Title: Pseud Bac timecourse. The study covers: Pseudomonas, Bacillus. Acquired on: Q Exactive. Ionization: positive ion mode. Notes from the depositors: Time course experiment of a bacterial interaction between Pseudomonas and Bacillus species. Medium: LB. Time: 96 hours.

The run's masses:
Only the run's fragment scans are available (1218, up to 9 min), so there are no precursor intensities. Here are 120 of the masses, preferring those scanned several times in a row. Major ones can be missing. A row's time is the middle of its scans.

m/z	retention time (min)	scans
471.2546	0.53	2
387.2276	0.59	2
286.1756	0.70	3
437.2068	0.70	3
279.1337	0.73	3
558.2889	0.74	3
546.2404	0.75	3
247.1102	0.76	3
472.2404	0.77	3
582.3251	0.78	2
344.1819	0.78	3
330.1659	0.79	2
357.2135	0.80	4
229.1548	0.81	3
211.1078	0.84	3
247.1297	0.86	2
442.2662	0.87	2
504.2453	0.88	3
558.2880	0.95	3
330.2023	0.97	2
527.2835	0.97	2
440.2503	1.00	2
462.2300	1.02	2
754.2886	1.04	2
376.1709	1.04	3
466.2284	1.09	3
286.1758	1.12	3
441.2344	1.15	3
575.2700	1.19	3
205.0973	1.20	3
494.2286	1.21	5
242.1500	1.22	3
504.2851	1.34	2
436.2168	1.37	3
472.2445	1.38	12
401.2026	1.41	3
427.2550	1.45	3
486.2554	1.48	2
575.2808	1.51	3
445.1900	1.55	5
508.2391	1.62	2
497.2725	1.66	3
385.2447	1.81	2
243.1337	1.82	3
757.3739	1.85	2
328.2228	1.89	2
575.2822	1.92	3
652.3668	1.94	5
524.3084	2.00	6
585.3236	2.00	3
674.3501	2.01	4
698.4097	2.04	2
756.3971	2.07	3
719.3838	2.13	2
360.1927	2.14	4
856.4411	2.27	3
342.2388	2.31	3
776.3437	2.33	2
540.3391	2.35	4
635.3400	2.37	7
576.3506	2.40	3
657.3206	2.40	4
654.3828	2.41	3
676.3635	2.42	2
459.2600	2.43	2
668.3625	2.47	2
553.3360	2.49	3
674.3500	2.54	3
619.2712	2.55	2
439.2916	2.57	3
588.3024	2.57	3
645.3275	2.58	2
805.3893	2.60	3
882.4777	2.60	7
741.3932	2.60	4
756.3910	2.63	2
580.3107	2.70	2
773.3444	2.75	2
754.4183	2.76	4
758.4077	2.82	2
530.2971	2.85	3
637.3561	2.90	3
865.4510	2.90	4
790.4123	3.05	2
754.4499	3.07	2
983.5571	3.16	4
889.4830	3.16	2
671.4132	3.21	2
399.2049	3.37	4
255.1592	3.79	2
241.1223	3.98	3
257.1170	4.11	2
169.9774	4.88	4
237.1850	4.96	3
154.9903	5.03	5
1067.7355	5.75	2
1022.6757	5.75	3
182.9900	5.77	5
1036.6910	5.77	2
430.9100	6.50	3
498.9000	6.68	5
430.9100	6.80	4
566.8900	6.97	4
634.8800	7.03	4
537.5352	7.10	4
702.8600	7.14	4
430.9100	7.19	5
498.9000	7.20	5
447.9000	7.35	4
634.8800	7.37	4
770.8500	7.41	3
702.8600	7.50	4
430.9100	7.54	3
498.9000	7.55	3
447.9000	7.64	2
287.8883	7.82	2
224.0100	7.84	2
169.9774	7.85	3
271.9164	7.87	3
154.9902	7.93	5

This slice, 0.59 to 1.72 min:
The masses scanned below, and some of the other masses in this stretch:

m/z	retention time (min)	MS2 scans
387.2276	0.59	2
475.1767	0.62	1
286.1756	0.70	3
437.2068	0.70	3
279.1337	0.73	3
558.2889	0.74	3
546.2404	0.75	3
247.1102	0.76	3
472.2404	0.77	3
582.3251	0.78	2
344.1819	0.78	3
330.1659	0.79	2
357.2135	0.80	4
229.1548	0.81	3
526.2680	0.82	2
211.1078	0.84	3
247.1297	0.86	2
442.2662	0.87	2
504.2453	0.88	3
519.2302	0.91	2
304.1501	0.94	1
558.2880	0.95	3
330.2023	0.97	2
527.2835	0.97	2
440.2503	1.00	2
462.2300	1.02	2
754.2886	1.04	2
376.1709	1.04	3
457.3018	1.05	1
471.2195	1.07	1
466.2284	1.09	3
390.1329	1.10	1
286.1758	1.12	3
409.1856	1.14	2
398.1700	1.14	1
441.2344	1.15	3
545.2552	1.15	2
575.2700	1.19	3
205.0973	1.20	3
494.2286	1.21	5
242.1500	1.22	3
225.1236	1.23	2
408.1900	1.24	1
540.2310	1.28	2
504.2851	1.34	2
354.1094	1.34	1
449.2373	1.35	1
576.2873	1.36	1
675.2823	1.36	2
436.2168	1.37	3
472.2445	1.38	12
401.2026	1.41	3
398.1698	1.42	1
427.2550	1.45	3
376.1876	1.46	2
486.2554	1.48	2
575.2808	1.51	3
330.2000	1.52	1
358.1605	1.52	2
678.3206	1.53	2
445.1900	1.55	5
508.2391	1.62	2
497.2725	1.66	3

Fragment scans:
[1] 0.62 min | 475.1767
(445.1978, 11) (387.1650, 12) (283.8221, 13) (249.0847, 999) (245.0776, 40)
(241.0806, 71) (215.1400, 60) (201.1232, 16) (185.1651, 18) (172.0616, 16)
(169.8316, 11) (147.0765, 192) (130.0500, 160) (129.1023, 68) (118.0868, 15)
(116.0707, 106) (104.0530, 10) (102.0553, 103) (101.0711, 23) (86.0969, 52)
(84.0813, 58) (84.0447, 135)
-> Fragments with one fitting formula: 147.0765 C5H11N2O3+, 130.0500 C5H8NO3+, 129.1023 C6H13N2O+, 116.0707 C5H10NO2+, 102.0553 C4H8NO2+, 86.0969 C5H12N+, 84.0813 C5H10N+, 84.0447 C4H6NO+. Formula: undetermined. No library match.

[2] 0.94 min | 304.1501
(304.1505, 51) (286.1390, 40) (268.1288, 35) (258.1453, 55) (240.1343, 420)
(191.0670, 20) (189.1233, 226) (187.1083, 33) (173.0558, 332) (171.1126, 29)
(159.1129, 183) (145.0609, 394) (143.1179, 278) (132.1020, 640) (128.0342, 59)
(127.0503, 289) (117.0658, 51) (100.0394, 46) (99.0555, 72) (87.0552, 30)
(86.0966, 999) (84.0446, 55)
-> Likely formula C12H21N3O6 ([M+H]+, ion C12H22N3O6+). Confidence 1.00.
Structure candidates for C12H21N3O6 [M+H]+, most likely first: Asp-Gly-Leu, CC(C)CC(NC(=O)CNC(=O)C(N)CC(=O)O)C(=O)O 0.17; Asp-Gly-Ile, CCC(C)C(NC(=O)CNC(=O)C(N)CC(=O)O)C(=O)O 0.09; other 0.74
Peak formulas, by exact mass: 84.0446: C4H6NO+; 86.0966: C5H12N+; 99.0555: C4H7N2O+; 100.0394: C4H6NO2+; 117.0658: C4H9N2O2+; 127.0503: C5H7N2O2+; 128.0342: C5H6NO3+; 132.1020: C6H14NO2+; 143.1179: C7H15N2O+; 145.0609: C5H9N2O3+; 159.1129: C7H15N2O2+; 173.0558: C6H9N2O4+; 189.1233: C8H17N2O3+; 240.1343: C11H18N3O3+ (CH2O2 + H2O lost); 258.1453: C11H20N3O4+ (CH2O2 lost); 286.1390: C12H20N3O5+ (H2O lost); 304.1505: C12H22N3O6+ (precursor)

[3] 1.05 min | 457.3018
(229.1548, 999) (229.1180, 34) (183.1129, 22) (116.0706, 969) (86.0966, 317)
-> Ion formula C22H41N4O6+; adduct and structure open. Confidence 0.98. Likely class: Carboxylic acids and derivatives.
Peak formulas, by exact mass: 86.0966: C5H12N+; 116.0706: C5H10NO2+; 229.1548: C11H21N2O3+

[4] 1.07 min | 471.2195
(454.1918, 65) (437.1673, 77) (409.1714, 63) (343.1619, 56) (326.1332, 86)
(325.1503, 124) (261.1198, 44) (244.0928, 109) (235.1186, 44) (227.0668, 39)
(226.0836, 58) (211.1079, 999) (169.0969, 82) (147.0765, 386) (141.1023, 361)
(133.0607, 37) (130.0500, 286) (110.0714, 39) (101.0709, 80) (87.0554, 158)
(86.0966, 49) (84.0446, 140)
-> Likely formula C19H30N6O8 ([M+H]+, ion C19H31N6O8+). Confidence 0.97. Likely class: Carboxylic acids and derivatives.
Peak formulas, by exact mass: 84.0446: C4H6NO+; 86.0966: C5H12N+; 87.0554: C3H7N2O+; 101.0709: C4H9N2O+; 130.0500: C5H8NO3+; 141.1023: C7H13N2O+; 147.0765: C5H11N2O3+; 169.0969: C8H13N2O2+; 211.1079: C10H15N2O3+; 244.0928: C9H14N3O5+; 261.1198: C9H17N4O5+; 325.1503: C14H21N4O5+; 343.1619: C14H23N4O6+; 409.1714: C18H25N4O7+ (CH6N2O lost); 454.1918: C19H28N5O8+ (NH3 lost)

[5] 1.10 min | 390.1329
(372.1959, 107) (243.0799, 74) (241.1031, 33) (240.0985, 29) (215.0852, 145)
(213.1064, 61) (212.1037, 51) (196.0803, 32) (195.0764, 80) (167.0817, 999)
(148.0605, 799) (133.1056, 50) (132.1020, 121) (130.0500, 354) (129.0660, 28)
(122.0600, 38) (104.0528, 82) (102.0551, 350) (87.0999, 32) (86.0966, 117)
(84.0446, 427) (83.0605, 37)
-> Ion formula C15H24N3O7S+; adduct and structure open. Confidence 0.99. Likely class: Polypeptides.
Structure candidates, most likely first: Glu-Met-Glu, CSCCC(NC(=O)C(N)CCC(=O)O)C(=O)NC(CCC(=O)O)C(=O)O as [M+H-H2O]+ 0.24; CSCCC(NC(=O)C1CCC(=O)N1)C(=O)NC(CCC(=O)O)C(=O)O as [M+H]+ (in silico) 0.13; other 0.63
Peak formulas, by exact mass: 84.0446: C4H6NO+; 86.0966: C5H12N+; 102.0551: C4H8NO2+; 104.0528: C4H10NS+; 130.0500: C5H8NO3+; 132.1020: C6H14NO2+; 148.0605: C5H10NO4+; 167.0817: C8H11N2O2+; 195.0764: C9H11N2O3+; 212.1037: C9H14N3O3+; 213.1064: C10H17N2OS+; 215.0852: C9H15N2O2S+; 243.0799: C10H15N2O3S+

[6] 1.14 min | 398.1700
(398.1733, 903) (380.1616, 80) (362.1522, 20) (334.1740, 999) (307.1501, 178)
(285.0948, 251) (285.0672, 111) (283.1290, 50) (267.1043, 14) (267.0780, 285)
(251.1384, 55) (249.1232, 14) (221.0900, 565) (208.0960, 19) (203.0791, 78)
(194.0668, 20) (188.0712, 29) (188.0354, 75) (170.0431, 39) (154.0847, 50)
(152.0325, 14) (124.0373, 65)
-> Likely formula C16H29N3O5S ([M+Na]+, ion C16H29N3NaO5S+). Confidence 0.98.
Structure candidates for C16H29N3O5S [M+Na]+, most likely first: CC(C)CC(NC(=O)C1CCCN1C(=O)C(N)CCS(C)=O)C(=O)O (in silico) 0.09; CCC(C)C(NC(=O)C1CCCN1C(=O)C(N)CCS(C)=O)C(=O)O (in silico) 0.07; other 0.84
Peak formulas, by exact mass: 124.0373: C4H7NNaO2+; 154.0847: C6H13NNaO2+; 188.0354: C5H11NNaO3S+; 203.0791: C9H12N2NaO2+; 221.0900: C9H14N2NaO3+; 251.1384: C13H19N2O3+; 267.0780: C10H16N2NaO3S+; 283.1290: C13H19N2O5+; 307.1501: C13H22N3NaO4+•; 334.1740: C15H25N3NaO4+ (CH4OS lost); 380.1616: C16H27N3NaO4S+ (H2O lost); 398.1733: C16H29N3NaO5S+ (precursor)

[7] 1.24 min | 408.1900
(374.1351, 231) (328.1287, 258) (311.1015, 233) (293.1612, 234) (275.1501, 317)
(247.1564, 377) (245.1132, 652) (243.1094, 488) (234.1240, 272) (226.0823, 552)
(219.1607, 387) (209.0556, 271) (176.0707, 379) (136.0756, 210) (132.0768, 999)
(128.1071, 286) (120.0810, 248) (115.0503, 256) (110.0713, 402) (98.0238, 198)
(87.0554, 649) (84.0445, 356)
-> Likely Asn-Gln-Phe, NC(=O)CCC(NC(=O)C(N)CC(N)=O)C(=O)NC(Cc1ccccc1)C(=O)O or a close isomer (C18H25N5O6, [M+H]+). Confidence 0.71.
Peak formulas, by exact mass: 84.0445: C4H6NO+; 87.0554: C3H7N2O+; 98.0238: C4H4NO2+; 110.0713: C5H8N3+; 115.0503: C4H7N2O2+; 120.0810: C8H10N+; 128.1071: C7H14NO+; 132.0768: C4H10N3O2+; 136.0756: C8H10NO+; 176.0707: C10H10NO2+; 209.0556: C9H9N2O4+; 219.1607: C12H19N4+; 226.0823: C9H12N3O4+; 234.1240: C12H16N3O2+; 243.1094: C9H15N4O4+; 245.1132: C10H17N2O5+; 247.1564: C13H19N4O+; 293.1612: C14H21N4O3+; 328.1287: C17H18N3O4+

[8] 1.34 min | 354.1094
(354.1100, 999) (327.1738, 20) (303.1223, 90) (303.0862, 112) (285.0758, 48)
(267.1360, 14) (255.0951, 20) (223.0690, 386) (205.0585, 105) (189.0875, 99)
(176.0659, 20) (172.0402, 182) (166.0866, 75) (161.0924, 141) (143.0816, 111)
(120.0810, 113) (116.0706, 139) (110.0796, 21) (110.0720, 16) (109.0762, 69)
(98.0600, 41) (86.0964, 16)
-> Likely formula C13H21N3O5S ([M+Na]+, ion C13H21N3NaO5S+). Confidence 0.98.
Structure candidates for C13H21N3O5S [M+Na]+, most likely first: CSCCC(NC(=O)C(C)NC(=O)C1CCC(=O)N1)C(=O)O (in silico) 0.19; other 0.81
Peak formulas, by exact mass: 86.0964: C5H12N+; 98.0600: C5H8NO+; 109.0762: C6H9N2+; 110.0720: C5H8N3+; 116.0706: C5H10NO2+; 120.0810: C8H10N+; 143.0816: C6H11N2O2+; 161.0924: C6H13N2O3+; 166.0866: C9H12NO2+; 176.0659: C5H10N3O4+; 189.0875: C7H13N2O4+; 205.0585: C8H10N2NaO3+; 223.0690: C8H12N2NaO4+; 255.0951: C9H16N2NaO5+ (C4H5NS lost); 285.0758: C11H18NaO5S+ (C2H3N3 lost); 354.1100: C13H21N3NaO5S+ (precursor)

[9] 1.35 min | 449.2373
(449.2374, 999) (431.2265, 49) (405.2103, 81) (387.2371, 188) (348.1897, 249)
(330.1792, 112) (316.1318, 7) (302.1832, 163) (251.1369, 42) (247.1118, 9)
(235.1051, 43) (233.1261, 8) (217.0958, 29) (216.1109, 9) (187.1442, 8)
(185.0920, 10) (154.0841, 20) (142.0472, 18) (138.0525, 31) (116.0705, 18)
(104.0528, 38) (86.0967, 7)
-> Likely formula C20H34N4O6 ([M+Na]+, ion C20H34N4NaO6+). Confidence 0.98. Likely class: Polypeptides.
Peak formulas, by exact mass: 116.0705: C5H10NO2+; 138.0525: C5H9NNaO2+; 142.0472: C4H9NNaO3+; 154.0841: C6H13NNaO2+; 185.0920: C8H13N2O3+; 217.0958: C10H14N2NaO2+; 235.1051: C10H16N2NaO3+; 251.1369: C11H20N2NaO3+; 302.1832: C15H25N3NaO2+; 330.1792: C16H25N3NaO3+; 348.1897: C16H27N3NaO4+; 387.2371: C19H32N4NaO3+ (CH2O3 lost); 405.2103: C18H30N4NaO5+ (C2H4O lost); 431.2265: C20H32N4NaO5+ (H2O lost); 449.2374: C20H34N4NaO6+ (precursor)

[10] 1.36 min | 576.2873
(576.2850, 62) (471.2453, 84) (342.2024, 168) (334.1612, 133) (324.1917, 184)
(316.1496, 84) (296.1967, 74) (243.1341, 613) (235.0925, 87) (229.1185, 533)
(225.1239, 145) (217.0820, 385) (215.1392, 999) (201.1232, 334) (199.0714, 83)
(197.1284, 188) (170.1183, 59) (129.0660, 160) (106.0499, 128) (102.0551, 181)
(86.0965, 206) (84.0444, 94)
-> Likely formula C24H41N5O11 ([M+H]+, ion C24H42N5O11+). Confidence 1.00. Likely class: Polypeptides.
Peak formulas, by exact mass: 84.0444: C4H6NO+; 86.0965: C5H12N+; 102.0551: C4H8NO2+; 106.0499: C3H8NO3+; 129.0660: C5H9N2O2+; 170.1183: C9H16NO2+; 197.1284: C10H17N2O2+; 199.0714: C8H11N2O4+; 201.1232: C9H17N2O3+; 215.1392: C10H19N2O3+; 217.0820: C8H13N2O5+; 225.1239: C11H17N2O3+; 229.1185: C10H17N2O4+; 235.0925: C8H15N2O6+; 243.1341: C11H19N2O4+; 296.1967: C15H26N3O3+; 316.1496: C13H22N3O6+; 324.1917: C16H26N3O4+; 334.1612: C13H24N3O7+; 342.2024: C16H28N3O5+; 471.2453: C21H35N4O8+; 576.2850: C24H42N5O11+ (precursor)

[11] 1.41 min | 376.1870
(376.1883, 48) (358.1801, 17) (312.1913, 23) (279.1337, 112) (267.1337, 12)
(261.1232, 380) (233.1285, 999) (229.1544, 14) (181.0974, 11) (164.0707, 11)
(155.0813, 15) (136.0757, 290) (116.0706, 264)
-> Likely Pro-Tyr-Pro, O=C(NC(Cc1ccc(O)cc1)C(=O)N1CCCC1C(=O)O)C1CCCN1 or a close isomer (C19H25N3O5, [M+H]+). Confidence 0.73.
Peak formulas, by exact mass: 116.0706: C5H10NO2+; 136.0757: C8H10NO+; 233.1285: C13H17N2O2+; 261.1232: C14H17N2O3+; 279.1337: C14H19N2O4+ (C5H7NO lost); 376.1883: C19H26N3O5+ (precursor)

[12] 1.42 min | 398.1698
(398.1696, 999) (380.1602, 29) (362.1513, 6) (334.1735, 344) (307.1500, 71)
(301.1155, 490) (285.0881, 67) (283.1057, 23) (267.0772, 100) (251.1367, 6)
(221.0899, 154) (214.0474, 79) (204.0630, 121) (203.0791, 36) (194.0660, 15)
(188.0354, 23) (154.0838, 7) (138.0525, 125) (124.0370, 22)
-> Elutes with scan 11, and together they fit one molecule, C19H25N3O5, as [M+H]+ there and [M+Na]+ here. [M+Na]+ of C19H25N3O5; a weak lead is Pro-Tyr-Pro, O=C(NC(Cc1ccc(O)cc1)C(=O)N1CCCC1C(=O)O)C1CCCN1 or something close to it. This ion alone may not settle the call. Confidence 0.66.
Peak formulas, by exact mass: 124.0370: C4H7NNaO2+; 138.0525: C5H9NNaO2+; 203.0791: C9H12N2NaO2+; 204.0630: C9H11NNaO3+; 214.0474: C10H9NNaO3+; 221.0899: C9H14N2NaO3+; 283.1057: C14H16N2NaO3+; 301.1155: C14H18N2NaO4+ (C5H7NO lost); 307.1500: C13H22N3NaO4+•; 398.1696: C19H25N3NaO5+ (precursor)

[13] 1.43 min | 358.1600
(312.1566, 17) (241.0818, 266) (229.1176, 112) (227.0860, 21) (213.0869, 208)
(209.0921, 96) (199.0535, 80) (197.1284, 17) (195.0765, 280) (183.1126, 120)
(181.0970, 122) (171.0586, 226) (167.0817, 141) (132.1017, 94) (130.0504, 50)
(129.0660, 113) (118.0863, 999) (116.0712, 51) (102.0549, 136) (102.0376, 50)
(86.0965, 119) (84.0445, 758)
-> Tentative composition C15H24N3O7+. Confidence 0.83.
Peak formulas, by exact mass: 84.0445: C4H6NO+; 86.0965: C5H12N+; 102.0549: C4H8NO2+; 116.0712: C5H10NO2+; 118.0863: C5H12NO2+; 129.0660: C5H9N2O2+; 130.0504: C5H8NO3+; 132.1017: C6H14NO2+; 167.0817: C8H11N2O2+; 181.0970: C9H13N2O2+; 183.1126: C9H15N2O2+; 195.0765: C9H11N2O3+; 209.0921: C10H13N2O3+; 213.0869: C9H13N2O4+; 229.1176: C10H17N2O4+; 241.0818: C10H13N2O5+

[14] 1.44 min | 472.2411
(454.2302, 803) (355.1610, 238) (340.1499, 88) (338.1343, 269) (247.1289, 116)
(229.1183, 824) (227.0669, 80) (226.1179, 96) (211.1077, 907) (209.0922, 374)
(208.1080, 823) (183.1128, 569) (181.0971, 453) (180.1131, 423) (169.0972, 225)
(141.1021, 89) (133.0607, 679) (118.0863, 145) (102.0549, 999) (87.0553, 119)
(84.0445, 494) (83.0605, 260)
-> Likely formula C20H33N5O8 ([M+H]+, ion C20H34N5O8+). Confidence 0.71.
Structure candidates for C20H33N5O8 [M+H]+, most likely first: CC(C)C(NC(=O)C(CCC(=O)O)NC(=O)C1CCCN1C(=O)C(N)CCC(N)=O)C(=O)O (in silico) 0.13; CC(C)C(NC(=O)C(CCC(=O)O)NC(=O)C(CCC(N)=O)NC(=O)C1CCCN1)C(=O)O (in silico) 0.03; other 0.84
Peak formulas, by exact mass: 83.0605: C4H7N2+; 84.0445: C4H6NO+; 87.0553: C3H7N2O+; 102.0549: C4H8NO2+; 118.0863: C5H12NO2+; 133.0607: C4H9N2O3+; 141.1021: C7H13N2O+; 169.0972: C8H13N2O2+; 180.1131: C9H14N3O+; 181.0971: C9H13N2O2+; 183.1128: C9H15N2O2+; 208.1080: C10H14N3O2+; 209.0922: C10H13N2O3+; 211.1077: C10H15N2O3+; 226.1179: C10H16N3O3+; 227.0669: C9H11N2O5+; 229.1183: C10H17N2O4+; 247.1289: C10H19N2O5+; 338.1343: C15H20N3O6+; 340.1499: C15H22N3O6+; 355.1610: C15H23N4O6+; 454.2302: C20H32N5O7+ (H2O lost)

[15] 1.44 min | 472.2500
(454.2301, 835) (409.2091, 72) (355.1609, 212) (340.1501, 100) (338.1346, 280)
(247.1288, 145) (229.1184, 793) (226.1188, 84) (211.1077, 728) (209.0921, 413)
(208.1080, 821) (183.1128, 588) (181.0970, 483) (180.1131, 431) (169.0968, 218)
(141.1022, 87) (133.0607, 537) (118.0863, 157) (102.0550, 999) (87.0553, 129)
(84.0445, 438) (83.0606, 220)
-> Fragments with one fitting formula: 141.1022 C7H13N2O+, 118.0863 C5H12NO2+, 102.0550 C4H8NO2+, 87.0553 C3H7N2O+, 84.0445 C4H6NO+, 83.0606 C4H7N2+. Formula: undetermined. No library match.

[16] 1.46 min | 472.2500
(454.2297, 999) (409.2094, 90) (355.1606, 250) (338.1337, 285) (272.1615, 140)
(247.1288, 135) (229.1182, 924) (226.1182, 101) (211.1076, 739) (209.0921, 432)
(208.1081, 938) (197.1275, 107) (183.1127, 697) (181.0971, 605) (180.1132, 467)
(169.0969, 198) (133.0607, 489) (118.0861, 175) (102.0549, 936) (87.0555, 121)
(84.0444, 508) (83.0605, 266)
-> Fragments with one fitting formula: 118.0861 C5H12NO2+, 102.0549 C4H8NO2+, 87.0555 C3H7N2O+, 84.0444 C4H6NO+, 83.0605 C4H7N2+. Formula: undetermined. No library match.

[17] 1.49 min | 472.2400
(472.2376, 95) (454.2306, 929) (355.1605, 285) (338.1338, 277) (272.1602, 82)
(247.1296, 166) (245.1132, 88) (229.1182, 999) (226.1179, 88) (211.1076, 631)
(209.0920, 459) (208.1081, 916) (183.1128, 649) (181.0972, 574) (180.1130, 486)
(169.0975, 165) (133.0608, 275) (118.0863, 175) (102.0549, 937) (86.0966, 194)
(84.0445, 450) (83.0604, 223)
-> Likely formula C20H33N5O8 ([M+H]+, ion C20H34N5O8+). Confidence 0.72.
Structure candidates for C20H33N5O8 [M+H]+, most likely first: CC(C)C(NC(=O)C(CCC(=O)O)NC(=O)C1CCCN1C(=O)C(N)CCC(N)=O)C(=O)O (in silico) 0.13; CC(C)C(NC(=O)C(CCC(=O)O)NC(=O)C(CCC(N)=O)NC(=O)C1CCCN1)C(=O)O (in silico) 0.03; other 0.84
Peak formulas, by exact mass: 83.0604: C4H7N2+; 84.0445: C4H6NO+; 86.0966: C5H12N+; 102.0549: C4H8NO2+; 118.0863: C5H12NO2+; 133.0608: C4H9N2O3+; 169.0975: C8H13N2O2+; 180.1130: C9H14N3O+; 181.0972: C9H13N2O2+; 183.1128: C9H15N2O2+; 208.1081: C10H14N3O2+; 209.0920: C10H13N2O3+; 211.1076: C10H15N2O3+; 226.1179: C10H16N3O3+; 229.1182: C10H17N2O4+; 245.1132: C10H17N2O5+; 247.1296: C10H19N2O5+; 272.1602: C12H22N3O4+; 338.1338: C15H20N3O6+; 355.1605: C15H23N4O6+; 454.2306: C20H32N5O7+ (H2O lost); 472.2376: C20H34N5O8+ (precursor)

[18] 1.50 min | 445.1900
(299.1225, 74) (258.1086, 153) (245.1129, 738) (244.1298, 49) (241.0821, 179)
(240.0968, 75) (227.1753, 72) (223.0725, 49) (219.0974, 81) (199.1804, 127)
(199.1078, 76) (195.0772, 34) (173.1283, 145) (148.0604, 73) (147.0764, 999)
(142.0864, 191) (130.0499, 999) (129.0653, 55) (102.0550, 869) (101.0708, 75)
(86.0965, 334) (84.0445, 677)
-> Reads as magnesium adduct ion (MgC16H36NO9Cl+). Confidence 0.55.

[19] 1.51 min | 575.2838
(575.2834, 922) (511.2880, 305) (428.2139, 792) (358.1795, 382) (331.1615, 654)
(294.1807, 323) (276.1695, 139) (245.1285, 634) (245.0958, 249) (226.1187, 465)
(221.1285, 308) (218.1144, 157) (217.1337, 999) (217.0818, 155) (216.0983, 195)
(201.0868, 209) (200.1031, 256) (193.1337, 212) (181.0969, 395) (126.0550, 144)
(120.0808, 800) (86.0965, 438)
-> Likely NC(=O)CCC(NC(=O)C1CCCN1C(=O)C1CCCN1C(=O)C(N)Cc1ccccc1)C(=O)NC(CO)C(=O)O or a close isomer (C27H38N6O8, [M+H]+). Confidence 0.72.
Peak formulas, by exact mass: 86.0965: C5H12N+; 120.0808: C8H10N+; 126.0550: C6H8NO2+; 181.0969: C9H13N2O2+; 193.1337: C11H17N2O+; 200.1031: C8H14N3O3+; 201.0868: C8H13N2O4+; 216.0983: C8H14N3O4+; 217.0818: C8H13N2O5+; 217.1337: C13H17N2O+; 218.1144: C8H16N3O4+; 221.1285: C12H17N2O2+; 226.1187: C10H16N3O3+; 245.0958: C18H13O+; 245.1285: C14H17N2O2+; 294.1807: C15H24N3O3+; 331.1615: C13H23N4O6+; 358.1795: C24H24NO2+; 428.2139: C18H30N5O7+; 575.2834: C27H39N6O8+ (precursor)

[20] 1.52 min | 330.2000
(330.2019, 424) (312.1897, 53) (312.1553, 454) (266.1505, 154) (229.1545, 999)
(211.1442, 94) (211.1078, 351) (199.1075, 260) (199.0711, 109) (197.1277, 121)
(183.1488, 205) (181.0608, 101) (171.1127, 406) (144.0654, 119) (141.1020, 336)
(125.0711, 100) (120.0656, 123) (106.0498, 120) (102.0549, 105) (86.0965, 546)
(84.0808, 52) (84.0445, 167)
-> Fragments with one fitting formula: 125.0711 C6H9N2O+, 120.0656 C4H10NO3+, 106.0498 C3H8NO3+, 102.0549 C4H8NO2+, 86.0965 C5H12N+, 84.0808 C5H10N+, 84.0445 C4H6NO+. Formula: undetermined. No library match.

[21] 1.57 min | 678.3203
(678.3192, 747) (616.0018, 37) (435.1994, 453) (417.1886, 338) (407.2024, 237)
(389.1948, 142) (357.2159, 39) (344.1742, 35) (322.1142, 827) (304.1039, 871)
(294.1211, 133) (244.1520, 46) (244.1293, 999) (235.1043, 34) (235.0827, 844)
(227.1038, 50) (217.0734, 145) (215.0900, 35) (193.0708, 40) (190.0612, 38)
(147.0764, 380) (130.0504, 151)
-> Tentative composition C29H44N9O10+. Confidence 0.85. Likely class: Polypeptides.
Peak formulas, by exact mass: 130.0504: C5H8NO3+; 147.0764: C5H11N2O3+; 193.0708: C7H13O6+; 217.0734: C12H11NO3+•; 227.1038: C11H11N6+; 235.0827: C10H11N4O3+; 244.1293: C10H18N3O4+; 244.1520: C8H18N7O2+; 678.3192: C29H44N9O10+ (precursor)

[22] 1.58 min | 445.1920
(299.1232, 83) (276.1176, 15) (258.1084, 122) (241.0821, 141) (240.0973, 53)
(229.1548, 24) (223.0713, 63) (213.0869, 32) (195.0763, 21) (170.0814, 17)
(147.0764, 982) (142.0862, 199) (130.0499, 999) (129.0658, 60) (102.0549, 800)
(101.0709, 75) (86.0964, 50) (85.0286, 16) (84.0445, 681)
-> Reads as magnesium adduct ion (MgC16H36NO9Cl+). Confidence 0.55.

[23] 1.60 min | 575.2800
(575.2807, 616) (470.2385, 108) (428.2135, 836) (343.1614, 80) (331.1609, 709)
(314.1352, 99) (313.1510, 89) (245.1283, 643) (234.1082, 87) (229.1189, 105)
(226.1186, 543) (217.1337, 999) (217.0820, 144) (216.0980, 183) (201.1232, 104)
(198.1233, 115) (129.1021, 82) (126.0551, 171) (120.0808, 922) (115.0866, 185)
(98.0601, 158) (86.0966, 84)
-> Likely NC(=O)CCC(NC(=O)C1CCCN1C(=O)C1CCCN1C(=O)C(N)Cc1ccccc1)C(=O)NC(CO)C(=O)O or a close isomer (C27H38N6O8, [M+H]+). Confidence 0.78. Likely class: Polypeptides.
Peak formulas, by exact mass: 86.0966: C5H12N+; 98.0601: C5H8NO+; 115.0866: C5H11N2O+; 120.0808: C8H10N+; 126.0551: C6H8NO2+; 129.1021: C6H13N2O+; 198.1233: C9H16N3O2+; 201.1232: C9H17N2O3+; 216.0980: C8H14N3O4+; 217.0820: C8H13N2O5+; 217.1337: C13H17N2O+; 226.1186: C10H16N3O3+; 234.1082: C8H16N3O5+; 245.1283: C14H17N2O2+; 313.1510: C13H21N4O5+; 314.1352: C13H20N3O6+; 331.1609: C13H23N4O6+; 343.1614: C14H23N4O6+; 428.2135: C18H30N5O7+; 470.2385: C24H32N5O5+; 575.2807: C27H39N6O8+ (precursor)

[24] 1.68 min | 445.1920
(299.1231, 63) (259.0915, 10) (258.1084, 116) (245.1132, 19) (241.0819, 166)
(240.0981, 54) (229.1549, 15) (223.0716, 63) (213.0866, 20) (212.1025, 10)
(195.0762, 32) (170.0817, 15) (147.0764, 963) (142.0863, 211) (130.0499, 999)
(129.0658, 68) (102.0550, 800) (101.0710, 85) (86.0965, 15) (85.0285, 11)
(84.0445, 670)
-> Reads as magnesium adduct ion (MgC16H36NO9Cl+). Confidence 0.55.

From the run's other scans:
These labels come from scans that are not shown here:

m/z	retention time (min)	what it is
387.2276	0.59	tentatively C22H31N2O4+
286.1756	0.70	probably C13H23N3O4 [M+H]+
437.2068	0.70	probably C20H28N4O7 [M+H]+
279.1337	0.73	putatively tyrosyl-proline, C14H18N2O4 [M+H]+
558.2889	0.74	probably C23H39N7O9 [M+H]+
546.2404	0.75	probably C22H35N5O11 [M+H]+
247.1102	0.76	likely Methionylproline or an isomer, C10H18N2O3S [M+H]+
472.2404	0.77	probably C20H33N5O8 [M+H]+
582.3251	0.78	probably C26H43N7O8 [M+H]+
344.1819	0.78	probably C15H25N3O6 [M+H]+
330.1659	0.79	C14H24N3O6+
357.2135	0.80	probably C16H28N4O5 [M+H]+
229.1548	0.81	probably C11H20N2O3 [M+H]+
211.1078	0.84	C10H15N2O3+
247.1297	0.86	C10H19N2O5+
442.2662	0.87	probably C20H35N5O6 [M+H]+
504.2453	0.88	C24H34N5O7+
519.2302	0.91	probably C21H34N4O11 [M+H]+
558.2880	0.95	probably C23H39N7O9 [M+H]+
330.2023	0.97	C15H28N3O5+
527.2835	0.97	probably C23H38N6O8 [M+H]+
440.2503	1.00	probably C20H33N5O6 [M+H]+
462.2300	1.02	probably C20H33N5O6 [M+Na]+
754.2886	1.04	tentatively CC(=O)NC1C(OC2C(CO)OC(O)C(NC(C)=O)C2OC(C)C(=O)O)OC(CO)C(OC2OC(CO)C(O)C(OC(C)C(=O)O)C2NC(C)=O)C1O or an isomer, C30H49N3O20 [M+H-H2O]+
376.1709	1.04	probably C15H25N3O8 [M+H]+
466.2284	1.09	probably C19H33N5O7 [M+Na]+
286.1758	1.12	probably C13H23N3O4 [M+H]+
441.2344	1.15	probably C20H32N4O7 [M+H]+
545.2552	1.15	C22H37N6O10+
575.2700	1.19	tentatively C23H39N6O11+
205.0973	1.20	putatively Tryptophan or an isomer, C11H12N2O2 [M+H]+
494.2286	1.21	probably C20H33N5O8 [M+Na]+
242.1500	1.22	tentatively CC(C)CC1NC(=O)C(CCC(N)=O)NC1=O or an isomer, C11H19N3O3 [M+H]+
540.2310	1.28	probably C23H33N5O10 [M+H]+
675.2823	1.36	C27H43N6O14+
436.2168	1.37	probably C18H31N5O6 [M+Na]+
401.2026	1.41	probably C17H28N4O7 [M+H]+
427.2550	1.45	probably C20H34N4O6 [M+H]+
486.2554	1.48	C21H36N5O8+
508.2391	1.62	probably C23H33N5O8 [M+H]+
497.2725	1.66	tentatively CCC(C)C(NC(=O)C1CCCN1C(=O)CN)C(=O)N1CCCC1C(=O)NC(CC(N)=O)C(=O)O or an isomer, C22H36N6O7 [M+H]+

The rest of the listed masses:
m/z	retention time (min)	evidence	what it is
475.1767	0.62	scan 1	no label
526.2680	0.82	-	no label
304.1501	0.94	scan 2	probably C12H21N3O6 [M+H]+
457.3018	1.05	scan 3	C22H41N4O6+
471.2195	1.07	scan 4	probably C19H30N6O8 [M+H]+
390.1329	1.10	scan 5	C15H24N3O7S+
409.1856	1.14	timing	probably [2M+H]+ of the molecule that gives 205.0973 (putatively Tryptophan or an isomer)
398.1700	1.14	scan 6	probably C16H29N3O5S [M+Na]+
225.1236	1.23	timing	probably [M+H-NH3]+ of the molecule that gives 242.1500 (tentatively CC(C)CC1NC(=O)C(CCC(N)=O)NC1=O or an isomer)
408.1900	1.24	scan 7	likely Asn-Gln-Phe or an isomer, C18H25N5O6 [M+H]+
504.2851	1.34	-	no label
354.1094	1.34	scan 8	probably C13H21N3O5S [M+Na]+
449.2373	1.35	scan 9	probably C20H34N4O6 [M+Na]+
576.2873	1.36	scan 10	probably C24H41N5O11 [M+H]+
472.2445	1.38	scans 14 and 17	probably C20H33N5O8 [M+H]+
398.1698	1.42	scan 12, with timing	probably [M+Na]+ of the molecule that gives 376.1876 (likely Pro-Tyr-Pro or an isomer)
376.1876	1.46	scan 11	likely Pro-Tyr-Pro or an isomer, C19H25N3O5 [M+H]+
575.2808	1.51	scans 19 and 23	likely NC(=O)CCC(NC(=O)C1CCCN1C(=O)C1CCCN1C(=O)C(N)Cc1ccccc1)C(=O)NC(CO)C(=O)O or an isomer, C27H38N6O8 [M+H]+
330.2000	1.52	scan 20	no label
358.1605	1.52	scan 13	tentatively C15H24N3O7+
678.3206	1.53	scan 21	tentatively C29H44N9O10+
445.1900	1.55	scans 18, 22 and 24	probably a magnesium adduct ion

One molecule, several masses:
- At 1.20 min, 2 masses probably come from one molecule, putatively Tryptophan or an isomer (C11H12N2O2): 205.0973 [M+H]+ and 409.1856 [2M+H]+.
- At 1.22 min, 2 masses probably come from one molecule, tentatively CC(C)CC1NC(=O)C(CCC(N)=O)NC1=O or an isomer (C11H19N3O3): 242.1500 [M+H]+ and 225.1236 [M+H-NH3]+.
- At 1.46 min, 2 masses probably come from one molecule, likely Pro-Tyr-Pro or an isomer (C19H25N3O5): 376.1876 [M+H]+ and 398.1698 [M+Na]+.